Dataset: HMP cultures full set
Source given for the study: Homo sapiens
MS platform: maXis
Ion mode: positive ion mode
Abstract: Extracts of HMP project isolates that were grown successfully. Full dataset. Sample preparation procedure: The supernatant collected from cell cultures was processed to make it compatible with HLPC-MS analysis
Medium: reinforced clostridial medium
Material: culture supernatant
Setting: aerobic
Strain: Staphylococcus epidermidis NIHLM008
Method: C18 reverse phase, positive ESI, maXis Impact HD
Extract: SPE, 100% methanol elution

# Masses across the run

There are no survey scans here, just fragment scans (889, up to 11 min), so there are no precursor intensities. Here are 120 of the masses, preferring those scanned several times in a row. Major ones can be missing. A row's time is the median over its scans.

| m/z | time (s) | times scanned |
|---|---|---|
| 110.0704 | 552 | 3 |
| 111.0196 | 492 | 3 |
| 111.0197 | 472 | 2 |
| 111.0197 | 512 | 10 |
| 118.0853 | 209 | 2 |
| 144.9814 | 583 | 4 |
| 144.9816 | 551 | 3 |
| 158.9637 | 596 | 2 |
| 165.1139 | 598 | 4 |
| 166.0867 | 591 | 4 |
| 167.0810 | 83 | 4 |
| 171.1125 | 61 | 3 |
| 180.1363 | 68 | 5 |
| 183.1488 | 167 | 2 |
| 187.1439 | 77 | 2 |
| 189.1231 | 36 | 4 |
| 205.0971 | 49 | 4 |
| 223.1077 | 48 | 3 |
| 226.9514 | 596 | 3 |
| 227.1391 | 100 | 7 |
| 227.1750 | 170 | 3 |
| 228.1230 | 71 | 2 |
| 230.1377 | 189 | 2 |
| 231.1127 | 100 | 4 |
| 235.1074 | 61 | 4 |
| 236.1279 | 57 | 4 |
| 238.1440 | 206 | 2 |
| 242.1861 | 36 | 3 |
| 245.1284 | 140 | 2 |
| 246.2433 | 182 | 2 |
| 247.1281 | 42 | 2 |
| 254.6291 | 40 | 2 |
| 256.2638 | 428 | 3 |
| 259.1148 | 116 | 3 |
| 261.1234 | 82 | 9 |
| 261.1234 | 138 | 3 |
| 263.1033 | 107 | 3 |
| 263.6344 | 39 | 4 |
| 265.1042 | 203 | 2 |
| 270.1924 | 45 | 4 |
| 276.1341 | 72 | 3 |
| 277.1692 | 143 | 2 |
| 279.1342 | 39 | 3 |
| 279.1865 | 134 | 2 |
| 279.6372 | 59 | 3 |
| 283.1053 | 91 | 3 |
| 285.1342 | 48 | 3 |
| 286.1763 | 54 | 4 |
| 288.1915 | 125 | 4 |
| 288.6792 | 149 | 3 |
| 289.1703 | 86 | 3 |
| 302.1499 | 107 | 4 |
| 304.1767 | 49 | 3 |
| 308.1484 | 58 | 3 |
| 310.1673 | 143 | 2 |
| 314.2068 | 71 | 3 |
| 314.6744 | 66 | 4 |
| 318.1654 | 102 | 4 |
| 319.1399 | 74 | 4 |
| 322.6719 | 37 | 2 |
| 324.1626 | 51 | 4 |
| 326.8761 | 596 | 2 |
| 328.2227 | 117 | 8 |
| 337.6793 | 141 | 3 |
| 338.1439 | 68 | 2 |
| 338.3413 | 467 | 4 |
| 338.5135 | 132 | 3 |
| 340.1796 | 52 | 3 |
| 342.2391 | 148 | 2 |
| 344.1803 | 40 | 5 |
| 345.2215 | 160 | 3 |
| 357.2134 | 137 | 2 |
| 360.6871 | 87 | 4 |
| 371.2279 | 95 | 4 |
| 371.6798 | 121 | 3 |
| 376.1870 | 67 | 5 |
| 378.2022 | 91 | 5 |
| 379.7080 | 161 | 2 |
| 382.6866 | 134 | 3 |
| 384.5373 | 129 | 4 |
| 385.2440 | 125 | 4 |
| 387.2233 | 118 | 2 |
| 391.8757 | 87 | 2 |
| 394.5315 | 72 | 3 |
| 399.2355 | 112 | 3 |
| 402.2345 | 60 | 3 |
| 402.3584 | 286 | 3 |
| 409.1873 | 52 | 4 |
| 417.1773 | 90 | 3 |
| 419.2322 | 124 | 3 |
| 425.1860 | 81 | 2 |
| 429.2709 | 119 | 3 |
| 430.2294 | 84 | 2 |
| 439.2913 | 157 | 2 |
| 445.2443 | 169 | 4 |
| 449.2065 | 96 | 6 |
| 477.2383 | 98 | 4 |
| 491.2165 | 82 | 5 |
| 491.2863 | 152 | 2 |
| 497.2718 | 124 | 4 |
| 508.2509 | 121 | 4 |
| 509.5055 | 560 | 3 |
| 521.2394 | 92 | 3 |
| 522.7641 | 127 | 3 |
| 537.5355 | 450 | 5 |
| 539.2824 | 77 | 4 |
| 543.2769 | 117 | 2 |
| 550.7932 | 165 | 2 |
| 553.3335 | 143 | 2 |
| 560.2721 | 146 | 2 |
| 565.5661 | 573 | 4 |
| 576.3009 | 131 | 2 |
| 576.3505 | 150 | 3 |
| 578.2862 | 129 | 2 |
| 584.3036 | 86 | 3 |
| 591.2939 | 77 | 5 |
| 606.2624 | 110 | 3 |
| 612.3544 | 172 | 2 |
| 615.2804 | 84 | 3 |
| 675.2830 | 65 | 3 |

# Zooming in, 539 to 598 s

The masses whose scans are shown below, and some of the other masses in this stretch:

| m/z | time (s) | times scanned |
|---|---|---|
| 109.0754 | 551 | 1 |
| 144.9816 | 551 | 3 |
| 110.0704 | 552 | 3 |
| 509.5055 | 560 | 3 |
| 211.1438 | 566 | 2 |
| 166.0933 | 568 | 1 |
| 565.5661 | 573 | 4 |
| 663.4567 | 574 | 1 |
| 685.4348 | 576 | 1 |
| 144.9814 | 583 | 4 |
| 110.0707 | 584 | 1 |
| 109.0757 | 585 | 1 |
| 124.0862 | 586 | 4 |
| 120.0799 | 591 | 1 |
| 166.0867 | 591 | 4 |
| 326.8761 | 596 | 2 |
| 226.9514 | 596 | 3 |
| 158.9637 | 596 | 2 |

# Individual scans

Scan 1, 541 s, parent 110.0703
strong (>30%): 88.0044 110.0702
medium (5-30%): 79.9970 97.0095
Ion formula C5H8N3+; adduct and structure open. A better scan would help confirm this.

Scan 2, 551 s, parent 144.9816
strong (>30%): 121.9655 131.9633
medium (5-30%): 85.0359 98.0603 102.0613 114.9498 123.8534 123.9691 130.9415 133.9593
Reads as inorganic or metal-containing ion. (p = 0.80)

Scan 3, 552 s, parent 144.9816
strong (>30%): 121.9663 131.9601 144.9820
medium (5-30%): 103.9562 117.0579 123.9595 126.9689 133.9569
Reads as inorganic or metal-containing ion. (p = 0.80)

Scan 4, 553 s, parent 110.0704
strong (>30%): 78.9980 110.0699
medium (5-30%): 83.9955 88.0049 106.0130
Ion formula C5H8N3+; adduct and structure open. A better scan would help confirm this.

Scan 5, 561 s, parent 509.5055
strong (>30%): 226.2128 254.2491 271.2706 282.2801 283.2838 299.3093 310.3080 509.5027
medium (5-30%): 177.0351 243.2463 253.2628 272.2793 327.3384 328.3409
Ion formula C32H65N2O2+; adduct and structure open. A better scan would help confirm this.

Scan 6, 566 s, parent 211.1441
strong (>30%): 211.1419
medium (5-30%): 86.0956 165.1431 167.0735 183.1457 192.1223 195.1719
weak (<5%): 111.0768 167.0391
Likely formula C11H18N2O2 ([M+H]+, ion C11H19N2O2+).

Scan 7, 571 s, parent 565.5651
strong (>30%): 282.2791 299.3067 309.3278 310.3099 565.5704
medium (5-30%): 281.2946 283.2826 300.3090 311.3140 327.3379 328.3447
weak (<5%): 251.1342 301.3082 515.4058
Candidate ion formulas, none certain: C36H73N2O2+ 0.26. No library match.

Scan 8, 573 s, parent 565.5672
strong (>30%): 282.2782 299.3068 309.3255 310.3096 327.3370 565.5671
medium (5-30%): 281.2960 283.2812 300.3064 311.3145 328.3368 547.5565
[M+H]+ of C36H72N2O2; probably N-[2-(hexadecanoylamino)ethyl]octadecanamide, CCCCCCCCCCCCCCCCCC(=O)NCCNC(=O)CCCCCCCCCCCCCCC or a near isomer. (p = 0.73) Class: Fatty Acyls.

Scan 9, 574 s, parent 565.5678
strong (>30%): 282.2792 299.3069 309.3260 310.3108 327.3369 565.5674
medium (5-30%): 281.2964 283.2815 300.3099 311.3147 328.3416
Peaks explained: 327.3369 C20H43N2O+, 310.3108 C20H40NO+, 282.2792 C18H36NO+. [M+H]+ of C36H72N2O2; probably N-[2-(hexadecanoylamino)ethyl]octadecanamide, CCCCCCCCCCCCCCCCCC(=O)NCCNC(=O)CCCCCCCCCCCCCCC or a near isomer. (p = 0.73) Class: Fatty Acyls.

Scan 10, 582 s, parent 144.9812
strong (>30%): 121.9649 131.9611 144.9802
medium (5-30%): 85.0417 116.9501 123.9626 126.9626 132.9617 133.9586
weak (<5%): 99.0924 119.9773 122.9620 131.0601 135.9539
Ion formula probably C2H7ClO3P+. A better scan would help confirm this. Much of the strong signal is not assigned to this ion.

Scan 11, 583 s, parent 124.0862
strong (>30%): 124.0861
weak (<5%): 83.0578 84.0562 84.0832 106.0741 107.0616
Ion formula C6H10N3+; adduct and structure open. A better scan would help confirm this.

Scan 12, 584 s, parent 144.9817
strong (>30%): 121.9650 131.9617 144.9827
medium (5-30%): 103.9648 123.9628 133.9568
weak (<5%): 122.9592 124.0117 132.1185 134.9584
Reads as inorganic or metal-containing ion. (p = 0.80)

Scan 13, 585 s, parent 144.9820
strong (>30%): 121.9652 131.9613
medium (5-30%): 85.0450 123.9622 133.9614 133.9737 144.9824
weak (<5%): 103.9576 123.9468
Reads as inorganic or metal-containing ion. (p = 0.80)

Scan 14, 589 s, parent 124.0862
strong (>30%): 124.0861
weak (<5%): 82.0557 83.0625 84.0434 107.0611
Ion formula probably C6H10N3+.

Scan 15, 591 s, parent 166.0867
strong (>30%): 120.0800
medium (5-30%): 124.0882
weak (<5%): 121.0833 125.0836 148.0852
Tentatively Phenylalanine, NC(Cc1ccccc1)C(=O)O (C9H11NO2, [M+H]+). (p = 0.67). Class: Carboxylic acids and derivatives.
Candidates for C9H11NO2 [M+H]+, with the chance of each:
  Phenylalanine, NC(Cc1ccccc1)C(=O)O, p=0.67
  none of these, p=0.33

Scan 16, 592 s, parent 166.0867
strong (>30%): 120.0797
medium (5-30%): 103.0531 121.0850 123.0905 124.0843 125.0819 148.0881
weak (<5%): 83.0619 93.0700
Likely Phenylalanine, NC(Cc1ccccc1)C(=O)O (C9H11NO2, [M+H]+). A better scan would help confirm this. (p = 0.82).
Candidates for C9H11NO2 [M+H]+, with the chance of each:
  Phenylalanine, NC(Cc1ccccc1)C(=O)O, p=0.82
  none of these, p=0.18

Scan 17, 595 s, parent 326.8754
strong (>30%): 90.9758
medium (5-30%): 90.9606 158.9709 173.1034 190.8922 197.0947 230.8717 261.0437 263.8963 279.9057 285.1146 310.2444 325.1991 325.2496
Reads as salt cluster ion (C2H4O4Cl2F3Na3K+). A better scan would help confirm this. (p = 0.95)

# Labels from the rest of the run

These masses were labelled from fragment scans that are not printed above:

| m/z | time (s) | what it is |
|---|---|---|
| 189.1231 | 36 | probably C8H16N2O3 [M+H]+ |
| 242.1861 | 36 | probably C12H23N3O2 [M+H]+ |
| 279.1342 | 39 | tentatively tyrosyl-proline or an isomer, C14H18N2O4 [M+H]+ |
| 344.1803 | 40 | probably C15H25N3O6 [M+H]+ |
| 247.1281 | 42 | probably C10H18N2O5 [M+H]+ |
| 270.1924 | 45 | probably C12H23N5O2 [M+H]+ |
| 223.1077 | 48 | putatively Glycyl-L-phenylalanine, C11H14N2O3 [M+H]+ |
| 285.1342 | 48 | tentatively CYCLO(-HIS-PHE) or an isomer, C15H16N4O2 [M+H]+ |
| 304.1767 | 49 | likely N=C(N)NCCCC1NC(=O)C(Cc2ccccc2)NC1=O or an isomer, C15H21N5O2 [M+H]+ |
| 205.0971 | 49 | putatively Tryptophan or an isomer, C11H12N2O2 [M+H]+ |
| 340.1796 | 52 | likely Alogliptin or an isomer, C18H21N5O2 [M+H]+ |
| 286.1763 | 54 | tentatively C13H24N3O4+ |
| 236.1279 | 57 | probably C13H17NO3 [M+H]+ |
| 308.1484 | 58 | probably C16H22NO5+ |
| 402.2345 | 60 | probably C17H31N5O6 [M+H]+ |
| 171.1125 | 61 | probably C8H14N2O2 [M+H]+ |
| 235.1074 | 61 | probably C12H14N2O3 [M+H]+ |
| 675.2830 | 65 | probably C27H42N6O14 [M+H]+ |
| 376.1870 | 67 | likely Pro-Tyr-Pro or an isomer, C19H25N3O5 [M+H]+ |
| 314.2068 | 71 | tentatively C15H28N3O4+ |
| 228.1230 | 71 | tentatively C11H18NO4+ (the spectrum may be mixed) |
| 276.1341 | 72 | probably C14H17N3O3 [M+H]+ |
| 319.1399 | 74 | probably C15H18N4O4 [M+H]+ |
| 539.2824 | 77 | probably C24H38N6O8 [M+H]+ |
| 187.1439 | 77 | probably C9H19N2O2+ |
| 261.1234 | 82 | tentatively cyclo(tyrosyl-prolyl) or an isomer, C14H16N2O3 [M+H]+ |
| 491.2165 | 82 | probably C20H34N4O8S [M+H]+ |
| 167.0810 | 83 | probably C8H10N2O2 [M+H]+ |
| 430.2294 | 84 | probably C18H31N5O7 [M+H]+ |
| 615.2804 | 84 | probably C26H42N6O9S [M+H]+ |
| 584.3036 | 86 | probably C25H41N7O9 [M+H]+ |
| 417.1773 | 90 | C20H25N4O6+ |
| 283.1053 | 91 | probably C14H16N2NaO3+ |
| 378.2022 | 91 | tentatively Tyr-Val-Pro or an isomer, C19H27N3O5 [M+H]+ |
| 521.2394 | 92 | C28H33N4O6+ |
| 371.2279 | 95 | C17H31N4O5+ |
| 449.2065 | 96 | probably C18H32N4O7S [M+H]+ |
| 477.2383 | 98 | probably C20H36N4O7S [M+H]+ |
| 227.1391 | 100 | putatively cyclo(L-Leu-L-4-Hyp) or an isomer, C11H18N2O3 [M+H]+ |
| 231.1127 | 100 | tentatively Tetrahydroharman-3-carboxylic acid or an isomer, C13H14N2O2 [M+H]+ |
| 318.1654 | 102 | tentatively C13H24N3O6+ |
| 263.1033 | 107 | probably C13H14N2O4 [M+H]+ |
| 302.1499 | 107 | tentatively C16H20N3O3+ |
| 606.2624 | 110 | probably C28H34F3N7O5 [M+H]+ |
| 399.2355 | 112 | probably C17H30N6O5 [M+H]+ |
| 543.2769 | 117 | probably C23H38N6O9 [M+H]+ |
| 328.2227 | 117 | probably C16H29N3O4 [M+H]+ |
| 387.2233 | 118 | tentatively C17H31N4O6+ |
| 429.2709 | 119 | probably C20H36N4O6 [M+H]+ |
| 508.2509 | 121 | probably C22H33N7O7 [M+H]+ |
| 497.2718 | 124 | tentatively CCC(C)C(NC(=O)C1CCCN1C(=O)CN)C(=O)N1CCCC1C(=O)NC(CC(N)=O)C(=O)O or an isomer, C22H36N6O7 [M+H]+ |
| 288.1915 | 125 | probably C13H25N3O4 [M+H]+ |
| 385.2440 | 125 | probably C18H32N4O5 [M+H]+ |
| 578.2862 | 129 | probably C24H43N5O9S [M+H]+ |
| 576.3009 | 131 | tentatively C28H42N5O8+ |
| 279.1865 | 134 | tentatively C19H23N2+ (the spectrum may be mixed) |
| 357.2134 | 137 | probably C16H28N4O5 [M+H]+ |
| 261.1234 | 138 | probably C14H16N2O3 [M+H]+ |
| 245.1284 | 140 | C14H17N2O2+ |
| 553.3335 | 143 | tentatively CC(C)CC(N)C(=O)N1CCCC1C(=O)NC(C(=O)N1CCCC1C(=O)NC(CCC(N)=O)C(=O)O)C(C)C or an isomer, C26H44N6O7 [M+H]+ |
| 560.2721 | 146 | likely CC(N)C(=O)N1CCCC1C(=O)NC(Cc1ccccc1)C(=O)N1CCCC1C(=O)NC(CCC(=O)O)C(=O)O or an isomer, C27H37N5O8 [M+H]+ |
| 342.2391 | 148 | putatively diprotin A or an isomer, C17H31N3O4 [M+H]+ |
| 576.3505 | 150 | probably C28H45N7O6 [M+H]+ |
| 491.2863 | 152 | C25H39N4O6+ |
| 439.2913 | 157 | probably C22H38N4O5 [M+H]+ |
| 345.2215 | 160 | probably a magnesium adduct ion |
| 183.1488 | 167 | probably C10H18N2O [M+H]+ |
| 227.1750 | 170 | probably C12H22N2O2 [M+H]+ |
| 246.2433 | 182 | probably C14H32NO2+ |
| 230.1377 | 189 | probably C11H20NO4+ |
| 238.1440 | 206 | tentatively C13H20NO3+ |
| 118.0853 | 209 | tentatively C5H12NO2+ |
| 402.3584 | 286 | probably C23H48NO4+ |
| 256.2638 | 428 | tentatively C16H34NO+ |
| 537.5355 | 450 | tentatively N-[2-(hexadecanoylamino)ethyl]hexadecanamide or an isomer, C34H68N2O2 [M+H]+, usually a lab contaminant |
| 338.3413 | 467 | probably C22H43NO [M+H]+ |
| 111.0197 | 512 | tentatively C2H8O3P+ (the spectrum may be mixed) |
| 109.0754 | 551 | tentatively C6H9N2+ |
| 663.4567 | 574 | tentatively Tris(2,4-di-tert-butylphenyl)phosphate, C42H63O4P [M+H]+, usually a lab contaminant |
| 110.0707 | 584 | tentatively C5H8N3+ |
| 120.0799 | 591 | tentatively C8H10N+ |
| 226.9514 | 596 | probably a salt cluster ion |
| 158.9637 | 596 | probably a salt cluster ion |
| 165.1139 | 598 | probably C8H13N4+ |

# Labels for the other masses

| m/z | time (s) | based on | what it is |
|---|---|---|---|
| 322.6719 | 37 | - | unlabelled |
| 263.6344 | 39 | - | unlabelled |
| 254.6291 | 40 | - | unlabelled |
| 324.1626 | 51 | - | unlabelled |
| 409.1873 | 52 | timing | probably [2M+H]+ of the molecule that gives 205.0971 (putatively Tryptophan or an isomer) |
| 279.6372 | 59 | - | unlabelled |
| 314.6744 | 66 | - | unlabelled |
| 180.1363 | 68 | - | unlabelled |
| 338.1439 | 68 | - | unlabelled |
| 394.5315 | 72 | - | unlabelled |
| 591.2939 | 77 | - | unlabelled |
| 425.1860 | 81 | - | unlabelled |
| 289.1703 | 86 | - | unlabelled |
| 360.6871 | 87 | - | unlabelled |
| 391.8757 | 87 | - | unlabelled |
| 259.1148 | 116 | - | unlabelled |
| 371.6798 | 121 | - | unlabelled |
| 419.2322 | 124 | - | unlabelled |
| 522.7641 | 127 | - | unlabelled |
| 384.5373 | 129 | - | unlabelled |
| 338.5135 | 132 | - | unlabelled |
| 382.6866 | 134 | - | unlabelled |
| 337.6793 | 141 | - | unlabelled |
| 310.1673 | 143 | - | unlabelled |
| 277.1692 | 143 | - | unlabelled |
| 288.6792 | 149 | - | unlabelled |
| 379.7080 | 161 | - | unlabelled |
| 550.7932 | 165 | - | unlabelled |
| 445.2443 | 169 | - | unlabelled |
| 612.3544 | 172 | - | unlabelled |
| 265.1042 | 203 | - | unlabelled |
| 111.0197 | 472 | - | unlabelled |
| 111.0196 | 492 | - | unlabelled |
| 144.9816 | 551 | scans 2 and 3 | probably an inorganic or metal-containing ion |
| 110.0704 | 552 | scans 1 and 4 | probably C5H8N3+ |
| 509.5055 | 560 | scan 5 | probably C32H65N2O2+ |
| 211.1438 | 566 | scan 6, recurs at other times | probably C11H18N2O2 [M+H]+ (perhaps background, or a peak's tail) |
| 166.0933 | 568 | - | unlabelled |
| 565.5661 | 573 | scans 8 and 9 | likely N-[2-(hexadecanoylamino)ethyl]octadecanamide or an isomer, C36H72N2O2 [M+H]+, usually a lab contaminant |
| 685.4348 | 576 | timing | probably [M+Na]+ of the molecule that gives 663.4567 (tentatively Tris(2,4-di-tert-butylphenyl)phosphate), usually a lab contaminant |
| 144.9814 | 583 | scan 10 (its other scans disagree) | tentatively C2H7ClO3P+ (the spectrum may be mixed) |
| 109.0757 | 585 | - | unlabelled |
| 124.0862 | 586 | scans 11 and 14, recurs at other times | probably C6H10N3+ (perhaps background, or a peak's tail) |
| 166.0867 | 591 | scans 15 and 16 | likely Phenylalanine, C9H11NO2 [M+H]+ |
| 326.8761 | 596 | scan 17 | probably a salt cluster ion |

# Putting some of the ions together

- At 49 s, 2 masses probably come from one molecule, putatively Tryptophan or an isomer (C11H12N2O2): 205.0971 [M+H]+ and 409.1873 [2M+H]+.
- At 574 s, 2 masses probably come from one molecule, tentatively Tris(2,4-di-tert-butylphenyl)phosphate (C42H63O4P), usually a lab contaminant: 663.4567 [M+H]+ and 685.4348 [M+Na]+.